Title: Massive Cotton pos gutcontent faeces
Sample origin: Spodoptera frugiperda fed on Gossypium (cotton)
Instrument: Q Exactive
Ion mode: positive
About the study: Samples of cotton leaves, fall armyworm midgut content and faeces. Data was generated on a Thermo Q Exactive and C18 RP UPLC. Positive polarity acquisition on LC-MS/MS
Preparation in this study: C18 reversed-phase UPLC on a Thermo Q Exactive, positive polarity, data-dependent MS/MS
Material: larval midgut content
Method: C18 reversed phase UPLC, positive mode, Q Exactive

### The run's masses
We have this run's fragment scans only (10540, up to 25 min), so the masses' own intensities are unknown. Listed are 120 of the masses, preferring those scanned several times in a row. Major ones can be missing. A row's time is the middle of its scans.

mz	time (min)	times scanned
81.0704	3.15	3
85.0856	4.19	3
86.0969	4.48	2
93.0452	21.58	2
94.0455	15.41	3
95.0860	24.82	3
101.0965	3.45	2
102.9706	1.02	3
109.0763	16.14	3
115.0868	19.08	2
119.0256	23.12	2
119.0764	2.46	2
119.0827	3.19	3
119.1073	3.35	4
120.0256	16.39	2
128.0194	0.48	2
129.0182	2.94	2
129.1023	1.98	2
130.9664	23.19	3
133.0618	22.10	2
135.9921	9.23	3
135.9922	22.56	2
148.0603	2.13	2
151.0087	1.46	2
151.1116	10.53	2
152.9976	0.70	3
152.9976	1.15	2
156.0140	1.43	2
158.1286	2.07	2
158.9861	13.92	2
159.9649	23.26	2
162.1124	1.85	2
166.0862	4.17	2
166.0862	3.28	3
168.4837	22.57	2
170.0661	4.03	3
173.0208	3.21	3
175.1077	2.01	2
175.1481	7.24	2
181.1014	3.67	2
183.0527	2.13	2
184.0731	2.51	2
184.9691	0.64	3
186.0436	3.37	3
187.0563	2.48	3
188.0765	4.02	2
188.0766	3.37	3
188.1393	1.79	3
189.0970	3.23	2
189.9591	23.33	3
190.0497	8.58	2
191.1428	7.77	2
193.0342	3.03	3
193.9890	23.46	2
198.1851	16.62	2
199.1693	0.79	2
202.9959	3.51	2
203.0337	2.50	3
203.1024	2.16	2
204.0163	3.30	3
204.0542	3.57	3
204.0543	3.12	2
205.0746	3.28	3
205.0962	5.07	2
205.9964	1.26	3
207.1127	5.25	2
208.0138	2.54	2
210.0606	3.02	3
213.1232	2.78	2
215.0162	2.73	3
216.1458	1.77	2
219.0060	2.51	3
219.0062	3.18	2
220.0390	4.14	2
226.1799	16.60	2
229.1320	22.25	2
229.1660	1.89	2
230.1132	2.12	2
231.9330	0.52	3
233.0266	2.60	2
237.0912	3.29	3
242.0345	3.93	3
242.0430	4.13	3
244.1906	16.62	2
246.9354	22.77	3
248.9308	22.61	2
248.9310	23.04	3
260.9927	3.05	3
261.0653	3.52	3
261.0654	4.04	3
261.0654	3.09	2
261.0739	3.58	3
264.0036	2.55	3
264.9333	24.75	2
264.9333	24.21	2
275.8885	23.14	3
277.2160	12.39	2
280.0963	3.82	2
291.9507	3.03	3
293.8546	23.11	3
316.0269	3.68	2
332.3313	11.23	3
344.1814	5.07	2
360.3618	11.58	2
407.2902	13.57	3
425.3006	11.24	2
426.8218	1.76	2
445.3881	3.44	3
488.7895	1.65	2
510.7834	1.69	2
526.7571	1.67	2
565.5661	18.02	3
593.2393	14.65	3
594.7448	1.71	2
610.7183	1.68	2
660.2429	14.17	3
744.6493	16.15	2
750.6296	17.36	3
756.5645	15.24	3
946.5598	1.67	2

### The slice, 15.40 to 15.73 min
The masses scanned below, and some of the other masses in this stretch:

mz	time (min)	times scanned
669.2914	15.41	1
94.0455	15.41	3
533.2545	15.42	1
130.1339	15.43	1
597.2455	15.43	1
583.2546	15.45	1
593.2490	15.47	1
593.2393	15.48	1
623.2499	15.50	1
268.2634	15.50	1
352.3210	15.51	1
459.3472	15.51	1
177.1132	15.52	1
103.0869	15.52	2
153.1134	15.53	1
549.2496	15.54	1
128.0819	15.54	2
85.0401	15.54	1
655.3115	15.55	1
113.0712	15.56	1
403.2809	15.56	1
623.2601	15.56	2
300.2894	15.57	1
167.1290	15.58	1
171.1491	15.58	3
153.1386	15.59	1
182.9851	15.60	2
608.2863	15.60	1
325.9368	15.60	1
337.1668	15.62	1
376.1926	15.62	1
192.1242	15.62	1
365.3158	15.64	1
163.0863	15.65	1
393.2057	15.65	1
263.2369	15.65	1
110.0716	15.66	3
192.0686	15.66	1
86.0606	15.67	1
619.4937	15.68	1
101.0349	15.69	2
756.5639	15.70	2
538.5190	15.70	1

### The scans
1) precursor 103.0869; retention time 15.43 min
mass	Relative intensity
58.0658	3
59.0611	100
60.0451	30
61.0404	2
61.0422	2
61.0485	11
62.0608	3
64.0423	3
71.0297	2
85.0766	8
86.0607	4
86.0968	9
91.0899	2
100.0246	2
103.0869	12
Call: C4H11N2O+; most likely C4H10N2O as [M+H]+. No structure assigned.
Peak assignments:
- m/z 103.0869 C4H11N2O+ (precursor)
- m/z 86.0607 C4H8NO+ (NH3 lost)
- m/z 85.0766 C4H9N2+ (H2O lost)
- m/z 60.0451 C2H6NO+ (C2H5N lost)
- m/z 59.0611 C2H7N2+ (C2H4O lost)
Ranked candidates for C4H10N2O [M+H]+:
- 2,5-dimethyl-1,3,4-oxadiazolidine, CC1NNC(C)O1: 0.09
- 3,5-dimethyl-1,2,4-oxadiazolidine, CC1NOC(C)N1: 0.03
- not listed: 0.88

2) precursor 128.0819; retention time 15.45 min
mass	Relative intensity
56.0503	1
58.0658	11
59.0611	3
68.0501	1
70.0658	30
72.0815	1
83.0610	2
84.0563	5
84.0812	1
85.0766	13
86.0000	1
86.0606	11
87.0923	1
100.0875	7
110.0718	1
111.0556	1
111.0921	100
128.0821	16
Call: Tentative composition C5H10N3O+.

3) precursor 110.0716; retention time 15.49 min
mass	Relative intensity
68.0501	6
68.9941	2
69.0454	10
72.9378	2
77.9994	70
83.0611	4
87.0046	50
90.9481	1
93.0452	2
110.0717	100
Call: Tentative composition C5H8N3+. A better scan would help confirm this. Some main peaks are unassigned, so the spectrum may be mixed.

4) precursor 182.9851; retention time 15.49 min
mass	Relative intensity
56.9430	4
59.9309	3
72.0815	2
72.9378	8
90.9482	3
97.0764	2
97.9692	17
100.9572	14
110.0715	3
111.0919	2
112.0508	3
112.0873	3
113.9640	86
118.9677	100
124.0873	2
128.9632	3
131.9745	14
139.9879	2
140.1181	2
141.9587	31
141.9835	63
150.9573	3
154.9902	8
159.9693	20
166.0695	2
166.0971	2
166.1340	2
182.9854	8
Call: Probably not a sample metabolite as such: iron adduct ion, FeC5H7N2O2+.

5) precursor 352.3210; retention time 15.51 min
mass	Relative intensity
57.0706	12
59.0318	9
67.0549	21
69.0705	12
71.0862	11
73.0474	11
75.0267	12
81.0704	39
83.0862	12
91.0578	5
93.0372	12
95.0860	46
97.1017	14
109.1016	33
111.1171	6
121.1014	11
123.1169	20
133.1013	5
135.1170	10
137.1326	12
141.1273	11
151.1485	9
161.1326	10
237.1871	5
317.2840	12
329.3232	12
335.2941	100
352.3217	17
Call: The ion is C22H42NO2+. Class: Fatty Acyls.
Peak assignments:
- m/z 352.3217 C22H42NO2+ (precursor)
- m/z 317.2840 C22H37O+ (H2O + NH3 lost)
- m/z 161.1326 C12H17+
- m/z 151.1485 C11H19+
- m/z 141.1273 C9H17O+
- m/z 137.1326 C10H17+
- m/z 135.1170 C10H15+
- m/z 133.1013 C10H13+
- m/z 123.1169 C9H15+
- m/z 121.1014 C9H13+
- m/z 111.1171 C8H15+
- m/z 109.1016 C8H13+
- m/z 97.1017 C7H13+
- m/z 95.0860 C7H11+
- m/z 83.0862 C6H11+
- m/z 81.0704 C6H9+
- m/z 71.0862 C5H11+
- m/z 69.0705 C5H9+
- m/z 67.0549 C5H7+
- m/z 57.0706 C4H9+

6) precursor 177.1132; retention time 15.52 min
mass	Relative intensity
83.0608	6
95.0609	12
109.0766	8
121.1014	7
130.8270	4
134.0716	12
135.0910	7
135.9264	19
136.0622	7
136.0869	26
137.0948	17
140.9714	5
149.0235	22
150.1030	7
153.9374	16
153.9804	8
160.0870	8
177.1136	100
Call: The ion is C9H13N4+.

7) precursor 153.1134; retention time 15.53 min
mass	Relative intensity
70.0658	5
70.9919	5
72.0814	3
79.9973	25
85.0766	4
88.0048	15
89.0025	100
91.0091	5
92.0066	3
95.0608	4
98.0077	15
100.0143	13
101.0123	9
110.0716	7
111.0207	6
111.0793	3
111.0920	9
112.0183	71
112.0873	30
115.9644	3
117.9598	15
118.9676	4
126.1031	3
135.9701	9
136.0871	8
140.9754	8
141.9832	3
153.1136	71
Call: Tentative composition C7H13N4+. Some main peaks are unassigned, so the spectrum may be mixed.

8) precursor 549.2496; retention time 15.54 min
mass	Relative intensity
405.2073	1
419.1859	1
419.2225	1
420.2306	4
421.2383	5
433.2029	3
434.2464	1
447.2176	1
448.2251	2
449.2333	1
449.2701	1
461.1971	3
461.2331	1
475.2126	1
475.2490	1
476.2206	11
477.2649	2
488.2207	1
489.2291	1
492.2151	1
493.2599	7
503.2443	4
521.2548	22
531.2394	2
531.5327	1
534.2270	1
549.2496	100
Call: Formula candidates: C32H37O8+, score 0.59; C33H33N4O4+, score 0.21. Under C32H37O8+: fragments: 531.2394 C32H35O7+, 521.2548 C31H37O7+, 503.2443 C31H35O6+, 493.2599 C30H37O6+, 489.2291 C30H33O6+, 477.2649 C30H37O5+, 475.2490 C30H35O5+, 461.1971 C28H29O6+, 449.2701 C29H37O4+, 449.2333 C28H33O5+, 447.2176 C28H31O5+, 433.2029 C27H29O5+, 421.2383 C27H33O4+. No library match.

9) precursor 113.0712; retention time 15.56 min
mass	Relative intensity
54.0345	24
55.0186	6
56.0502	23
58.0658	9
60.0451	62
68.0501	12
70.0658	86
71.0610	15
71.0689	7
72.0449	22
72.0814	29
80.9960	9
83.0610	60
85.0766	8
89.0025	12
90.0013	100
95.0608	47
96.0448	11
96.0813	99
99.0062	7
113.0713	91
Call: C5H9N2O+; most likely C5H8N2O as [M+H]+. No structure assigned.
Peak assignments:
- m/z 113.0713 C5H9N2O+ (precursor)
- m/z 96.0448 C5H6NO+ (NH3 lost)
- m/z 95.0608 C5H7N2+ (H2O lost)
- m/z 85.0766 C4H9N2+ (CO lost)
- m/z 83.0610 C4H7N2+ (CH2O lost)
- m/z 72.0449 C3H6NO+ (C2H3N lost)
- m/z 71.0610 C3H7N2+ (C2H2O lost)
- m/z 70.0658 C4H8N+ (HNCO lost)
- m/z 68.0501 C4H6N+ (CH3NO lost)
- m/z 60.0451 C2H6NO+ (C3H3N lost)
- m/z 58.0658 C3H8N+ (C2HNO lost)
- m/z 56.0502 C3H6N+ (C2H3NO lost)
- m/z 55.0186 C3H3O+ (C2H6N2 lost)
- m/z 54.0345 C3H4N+ (C2H5NO lost)
Ranked candidates for C5H8N2O [M+H]+:
- 3-(2-oxoethylamino)propanenitrile, N#CCCNCC=O: 0.13
- 2H-pyrimidin-1-ylmethanol, OCN1C=CC=NC1: 0.09
- not listed: 0.78

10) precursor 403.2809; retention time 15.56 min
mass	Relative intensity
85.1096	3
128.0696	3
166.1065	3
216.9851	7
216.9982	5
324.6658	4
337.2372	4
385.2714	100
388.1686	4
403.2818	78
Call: Neutral losses: H2O to 385.2714. Formula candidates: C20H39N2O6+, score 0.39. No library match.

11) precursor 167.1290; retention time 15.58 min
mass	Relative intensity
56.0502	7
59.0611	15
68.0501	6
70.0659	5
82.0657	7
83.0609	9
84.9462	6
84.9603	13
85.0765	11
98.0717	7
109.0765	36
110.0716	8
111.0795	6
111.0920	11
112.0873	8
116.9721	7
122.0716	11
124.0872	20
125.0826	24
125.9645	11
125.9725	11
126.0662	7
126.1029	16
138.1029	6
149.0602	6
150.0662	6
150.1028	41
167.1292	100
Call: The ion is C8H15N4+.
Peak assignments:
- m/z 167.1292 C8H15N4+ (precursor)
- m/z 150.1028 C8H12N3+ (NH3 lost)
- m/z 138.1029 C7H12N3+ (CH3N lost)
- m/z 126.1029 C6H12N3+ (C2H3N lost)
- m/z 125.0826 C5H9N4+ (C3H6 lost)
- m/z 124.0872 C6H10N3+ (C2H5N lost)
- m/z 122.0716 C6H8N3+ (C2H7N lost)
- m/z 112.0873 C5H10N3+ (C3H5N lost)
- m/z 111.0920 C6H11N2+ (C2H4N2 lost)
- m/z 110.0716 C5H8N3+ (C3H7N lost)
- m/z 109.0765 C6H9N2+ (C2H6N2 lost)
- m/z 98.0717 C4H8N3+ (C4H7N lost)
- m/z 85.0765 C4H9N2+ (C4H6N2 lost)
- m/z 83.0609 C4H7N2+ (C4H8N2 lost)
- m/z 82.0657 C5H8N+ (C3H7N3 lost)
- m/z 70.0659 C4H8N+ (C4H7N3 lost)
- m/z 68.0501 C4H6N+ (C4H9N3 lost)
- m/z 59.0611 C2H7N2+
- m/z 56.0502 C3H6N+

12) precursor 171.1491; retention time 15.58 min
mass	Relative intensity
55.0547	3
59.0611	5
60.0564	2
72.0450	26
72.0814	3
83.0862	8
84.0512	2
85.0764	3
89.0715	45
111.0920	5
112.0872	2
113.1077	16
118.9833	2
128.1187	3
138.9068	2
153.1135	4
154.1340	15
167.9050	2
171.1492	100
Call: Tentatively 3-Cyclohexyl-1,1-dimethylurea, CN(C)C(=O)NC1CCCCC1 (C9H18N2O, [M+H]+).
Peak assignments:
- m/z 171.1492 C9H19N2O+ (precursor)
- m/z 113.1077 C6H13N2+ (C3H6O lost)
- m/z 111.0920 C6H11N2+ (C3H8O lost)
- m/z 89.0715 C3H9N2O+ (C6H10 lost)
- m/z 85.0764 C4H9N2+ (C5H10O lost)
- m/z 83.0862 C6H11+ (C3H8N2O lost)
- m/z 72.0814 C4H10N+ (C5H9NO lost)
- m/z 72.0450 C3H6NO+ (C6H13N lost)
- m/z 59.0611 C2H7N2+
- m/z 55.0547 C4H7+
Ranked candidates for C9H18N2O [M+H]+:
- 3-Cyclohexyl-1,1-dimethylurea, CN(C)C(=O)NC1CCCCC1: 0.67
- not listed: 0.33

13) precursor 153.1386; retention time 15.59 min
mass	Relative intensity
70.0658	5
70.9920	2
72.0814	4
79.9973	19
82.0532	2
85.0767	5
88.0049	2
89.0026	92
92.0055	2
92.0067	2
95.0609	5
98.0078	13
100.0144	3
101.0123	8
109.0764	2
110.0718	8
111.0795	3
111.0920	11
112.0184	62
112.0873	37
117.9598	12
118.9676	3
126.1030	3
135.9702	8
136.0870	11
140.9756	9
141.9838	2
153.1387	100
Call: The ion is C9H17N2+. Another ion of the same compound would help confirm this. Some main peaks are unassigned, so the spectrum may be mixed.

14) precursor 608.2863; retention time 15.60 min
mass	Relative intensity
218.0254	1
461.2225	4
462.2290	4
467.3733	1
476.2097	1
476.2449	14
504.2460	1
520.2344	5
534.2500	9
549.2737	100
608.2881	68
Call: Neutral losses: C5H8O4 to 476.2449. Formula candidates: C34H42NO9+, score 0.39. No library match.

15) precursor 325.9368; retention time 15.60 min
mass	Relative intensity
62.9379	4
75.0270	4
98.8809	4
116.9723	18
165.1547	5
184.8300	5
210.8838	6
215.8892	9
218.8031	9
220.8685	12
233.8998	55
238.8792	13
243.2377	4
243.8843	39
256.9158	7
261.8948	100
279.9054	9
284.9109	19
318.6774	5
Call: Reads as inorganic or metal-containing ion.

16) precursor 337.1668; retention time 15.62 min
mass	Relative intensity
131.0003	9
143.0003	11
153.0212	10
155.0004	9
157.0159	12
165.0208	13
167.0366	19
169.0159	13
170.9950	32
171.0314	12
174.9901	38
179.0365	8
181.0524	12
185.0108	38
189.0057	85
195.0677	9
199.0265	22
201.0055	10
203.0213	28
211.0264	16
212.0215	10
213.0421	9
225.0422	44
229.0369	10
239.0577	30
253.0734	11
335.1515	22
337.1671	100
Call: Reads as metal adduct ion.

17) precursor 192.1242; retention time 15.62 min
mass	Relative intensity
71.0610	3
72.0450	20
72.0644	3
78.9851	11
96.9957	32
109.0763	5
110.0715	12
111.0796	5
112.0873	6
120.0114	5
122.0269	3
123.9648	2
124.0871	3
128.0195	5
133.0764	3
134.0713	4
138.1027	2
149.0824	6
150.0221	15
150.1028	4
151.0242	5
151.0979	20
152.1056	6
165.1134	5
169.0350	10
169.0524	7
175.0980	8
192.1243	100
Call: The ion is C9H14N5+. Another ion of the same compound would help confirm this.

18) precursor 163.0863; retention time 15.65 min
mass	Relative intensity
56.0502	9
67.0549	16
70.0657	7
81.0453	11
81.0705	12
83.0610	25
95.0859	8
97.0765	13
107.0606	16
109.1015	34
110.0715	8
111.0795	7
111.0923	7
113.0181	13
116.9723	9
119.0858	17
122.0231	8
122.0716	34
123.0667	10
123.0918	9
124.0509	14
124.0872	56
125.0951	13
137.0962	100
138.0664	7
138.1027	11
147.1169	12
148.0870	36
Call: Fragments with one fitting formula: 123.0918 C7H11N2+, 123.0667 C5H7N4+, 122.0716 C6H8N3+, 119.0858 C9H11+, 111.0923 C6H11N2+, 107.0606 C6H7N2+, 97.0765 C5H9N2+, 95.0859 C7H11+, 83.0610 C4H7N2+, 81.0705 C6H9+, 81.0453 C4H5N2+, 70.0657 C4H8N+, 67.0549 C5H7+, 56.0502 C3H6N+. Formula: undetermined. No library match.

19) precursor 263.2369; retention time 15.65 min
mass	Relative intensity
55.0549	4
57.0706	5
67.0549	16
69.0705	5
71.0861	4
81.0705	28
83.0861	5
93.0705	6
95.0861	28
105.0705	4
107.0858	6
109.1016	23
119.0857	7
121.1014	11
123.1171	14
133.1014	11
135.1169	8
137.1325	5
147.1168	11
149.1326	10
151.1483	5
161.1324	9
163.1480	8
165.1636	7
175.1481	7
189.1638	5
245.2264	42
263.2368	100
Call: The ion is C18H31O+. Class: Fatty Acyls.
Peak assignments:
- m/z 263.2368 C18H31O+ (precursor)
- m/z 245.2264 C18H29+ (H2O lost)
- m/z 189.1638 C14H21+ (C4H10O lost)
- m/z 175.1481 C13H19+ (C5H12O lost)
- m/z 165.1636 C12H21+ (C6H10O lost)
- m/z 163.1480 C12H19+
- m/z 161.1324 C12H17+
- m/z 151.1483 C11H19+
- m/z 149.1326 C11H17+
- m/z 147.1168 C11H15+
- m/z 137.1325 C10H17+
- m/z 135.1169 C10H15+
- m/z 133.1014 C10H13+
- m/z 123.1171 C9H15+
- m/z 121.1014 C9H13+
- m/z 119.0857 C9H11+
- m/z 109.1016 C8H13+
- m/z 107.0858 C8H11+
- m/z 105.0705 C8H9+
- m/z 95.0861 C7H11+
- m/z 93.0705 C7H9+
- m/z 83.0861 C6H11+
- m/z 81.0705 C6H9+
- m/z 71.0861 C5H11+
- m/z 69.0705 C5H9+
- m/z 67.0549 C5H7+
- m/z 57.0706 C4H9+
- m/z 55.0549 C4H7+

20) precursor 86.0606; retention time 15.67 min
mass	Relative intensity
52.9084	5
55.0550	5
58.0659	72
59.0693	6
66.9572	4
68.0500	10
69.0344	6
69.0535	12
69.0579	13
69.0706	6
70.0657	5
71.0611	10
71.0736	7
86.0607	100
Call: C4H8NO+; most likely C4H7NO as [M+H]+. No structure assigned.
Peak assignments:
- m/z 86.0607 C4H8NO+ (precursor)
- m/z 69.0344 C4H5O+ (NH3 lost)
- m/z 68.0500 C4H6N+ (H2O lost)
- m/z 58.0659 C3H8N+ (CO lost)

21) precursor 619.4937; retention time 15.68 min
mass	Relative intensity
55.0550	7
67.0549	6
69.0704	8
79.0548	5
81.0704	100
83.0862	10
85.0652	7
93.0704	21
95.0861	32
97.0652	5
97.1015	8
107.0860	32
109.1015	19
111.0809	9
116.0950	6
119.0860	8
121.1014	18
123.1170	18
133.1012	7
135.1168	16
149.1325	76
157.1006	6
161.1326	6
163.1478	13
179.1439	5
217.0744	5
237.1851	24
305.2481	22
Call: Tentative composition C38H67O6+.
Peak assignments:
- m/z 305.2481 C20H33O2+
- m/z 237.1851 C15H25O2+
- m/z 179.1439 C12H19O+
- m/z 163.1478 C12H19+
- m/z 161.1326 C12H17+
- m/z 149.1325 C11H17+
- m/z 135.1168 C10H15+
- m/z 133.1012 C10H13+
- m/z 123.1170 C9H15+
- m/z 121.1014 C9H13+
- m/z 119.0860 C9H11+
- m/z 111.0809 C7H11O+
- m/z 109.1015 C8H13+
- m/z 107.0860 C8H11+
- m/z 97.1015 C7H13+
- m/z 97.0652 C6H9O+
- m/z 95.0861 C7H11+
- m/z 93.0704 C7H9+
- m/z 85.0652 C5H9O+
- m/z 83.0862 C6H11+
- m/z 81.0704 C6H9+
- m/z 79.0548 C6H7+
- m/z 69.0704 C5H9+
- m/z 67.0549 C5H7+
- m/z 55.0550 C4H7+

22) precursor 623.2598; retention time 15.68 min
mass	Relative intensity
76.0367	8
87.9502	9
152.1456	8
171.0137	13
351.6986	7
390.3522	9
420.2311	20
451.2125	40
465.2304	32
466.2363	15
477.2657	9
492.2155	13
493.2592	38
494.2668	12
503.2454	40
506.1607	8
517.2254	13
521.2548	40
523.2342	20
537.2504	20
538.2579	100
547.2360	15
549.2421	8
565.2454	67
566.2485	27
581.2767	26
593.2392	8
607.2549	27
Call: Formula candidates: C33H39N2O10+, score 0.24. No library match.

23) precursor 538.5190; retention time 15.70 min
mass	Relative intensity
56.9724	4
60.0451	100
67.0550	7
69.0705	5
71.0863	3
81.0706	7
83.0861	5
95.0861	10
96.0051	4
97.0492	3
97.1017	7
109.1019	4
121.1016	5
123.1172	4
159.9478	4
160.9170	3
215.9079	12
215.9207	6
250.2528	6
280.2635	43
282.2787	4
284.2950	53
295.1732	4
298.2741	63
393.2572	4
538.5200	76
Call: Likely the lipid Cer 34:0;O3 (C34H69NO4, [M+H-H2O]+).
Peak assignments:
- m/z 538.5200 C34H68NO3+ (precursor)
- m/z 298.2741 C18H36NO2+
- m/z 284.2950 C18H38NO+
- m/z 280.2635 C18H34NO+
- m/z 250.2528 C17H32N+
- m/z 121.1016 C9H13+
- m/z 109.1019 C8H13+
- m/z 97.1017 C7H13+
- m/z 95.0861 C7H11+
- m/z 83.0861 C6H11+
- m/z 81.0706 C6H9+
- m/z 69.0705 C5H9+
- m/z 67.0550 C5H7+
- m/z 60.0451 C2H6NO+

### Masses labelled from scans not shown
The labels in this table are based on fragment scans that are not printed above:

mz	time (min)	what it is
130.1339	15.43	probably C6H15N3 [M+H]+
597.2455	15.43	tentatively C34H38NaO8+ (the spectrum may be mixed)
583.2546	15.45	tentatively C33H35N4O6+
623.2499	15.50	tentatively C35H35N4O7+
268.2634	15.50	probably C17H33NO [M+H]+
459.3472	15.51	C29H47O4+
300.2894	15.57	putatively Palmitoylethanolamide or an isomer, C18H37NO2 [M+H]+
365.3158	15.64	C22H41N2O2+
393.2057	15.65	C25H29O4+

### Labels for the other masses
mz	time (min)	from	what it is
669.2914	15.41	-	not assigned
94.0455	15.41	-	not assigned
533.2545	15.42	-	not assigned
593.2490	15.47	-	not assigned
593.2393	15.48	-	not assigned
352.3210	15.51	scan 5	C22H42NO2+
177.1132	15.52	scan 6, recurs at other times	probably C9H13N4+ (perhaps background, or a peak's tail)
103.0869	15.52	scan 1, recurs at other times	probably C4H10N2O [M+H]+ (perhaps background, or a peak's tail)
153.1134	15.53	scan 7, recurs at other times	tentatively C7H13N4+ (the spectrum may be mixed) (perhaps background, or a peak's tail)
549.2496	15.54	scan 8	not assigned
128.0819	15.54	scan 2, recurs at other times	tentatively C5H10N3O+ (perhaps background, or a peak's tail)
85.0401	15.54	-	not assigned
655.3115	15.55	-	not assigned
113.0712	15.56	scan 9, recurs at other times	probably C5H8N2O [M+H]+ (perhaps background, or a peak's tail)
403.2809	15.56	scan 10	not assigned
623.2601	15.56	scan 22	not assigned
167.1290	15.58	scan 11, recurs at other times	C8H15N4+ (perhaps background, or a peak's tail)
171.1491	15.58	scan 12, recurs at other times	tentatively 3-Cyclohexyl-1,1-dimethylurea, C9H18N2O [M+H]+ (perhaps background, or a peak's tail)
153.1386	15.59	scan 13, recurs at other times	probably C9H17N2+ (the spectrum may be mixed) (perhaps background, or a peak's tail)
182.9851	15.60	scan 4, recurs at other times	probably an iron adduct ion (perhaps background, or a peak's tail)
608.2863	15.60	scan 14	not assigned
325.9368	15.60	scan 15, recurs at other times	probably an inorganic or metal-containing ion (perhaps background, or a peak's tail)
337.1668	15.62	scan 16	probably a metal adduct ion
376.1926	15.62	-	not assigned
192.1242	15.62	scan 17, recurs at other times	probably C9H14N5+ (perhaps background, or a peak's tail)
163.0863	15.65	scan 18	not assigned
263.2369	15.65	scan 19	C18H31O+
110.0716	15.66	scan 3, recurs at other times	tentatively C5H8N3+ (the spectrum may be mixed) (perhaps background, or a peak's tail)
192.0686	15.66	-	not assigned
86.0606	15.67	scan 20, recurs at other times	probably C4H7NO [M+H]+ (perhaps background, or a peak's tail)
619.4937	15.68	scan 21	tentatively C38H67O6+
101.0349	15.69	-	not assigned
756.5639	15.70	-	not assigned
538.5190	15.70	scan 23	likely Cer 34:0;O3, C34H69NO4 [M+H-H2O]+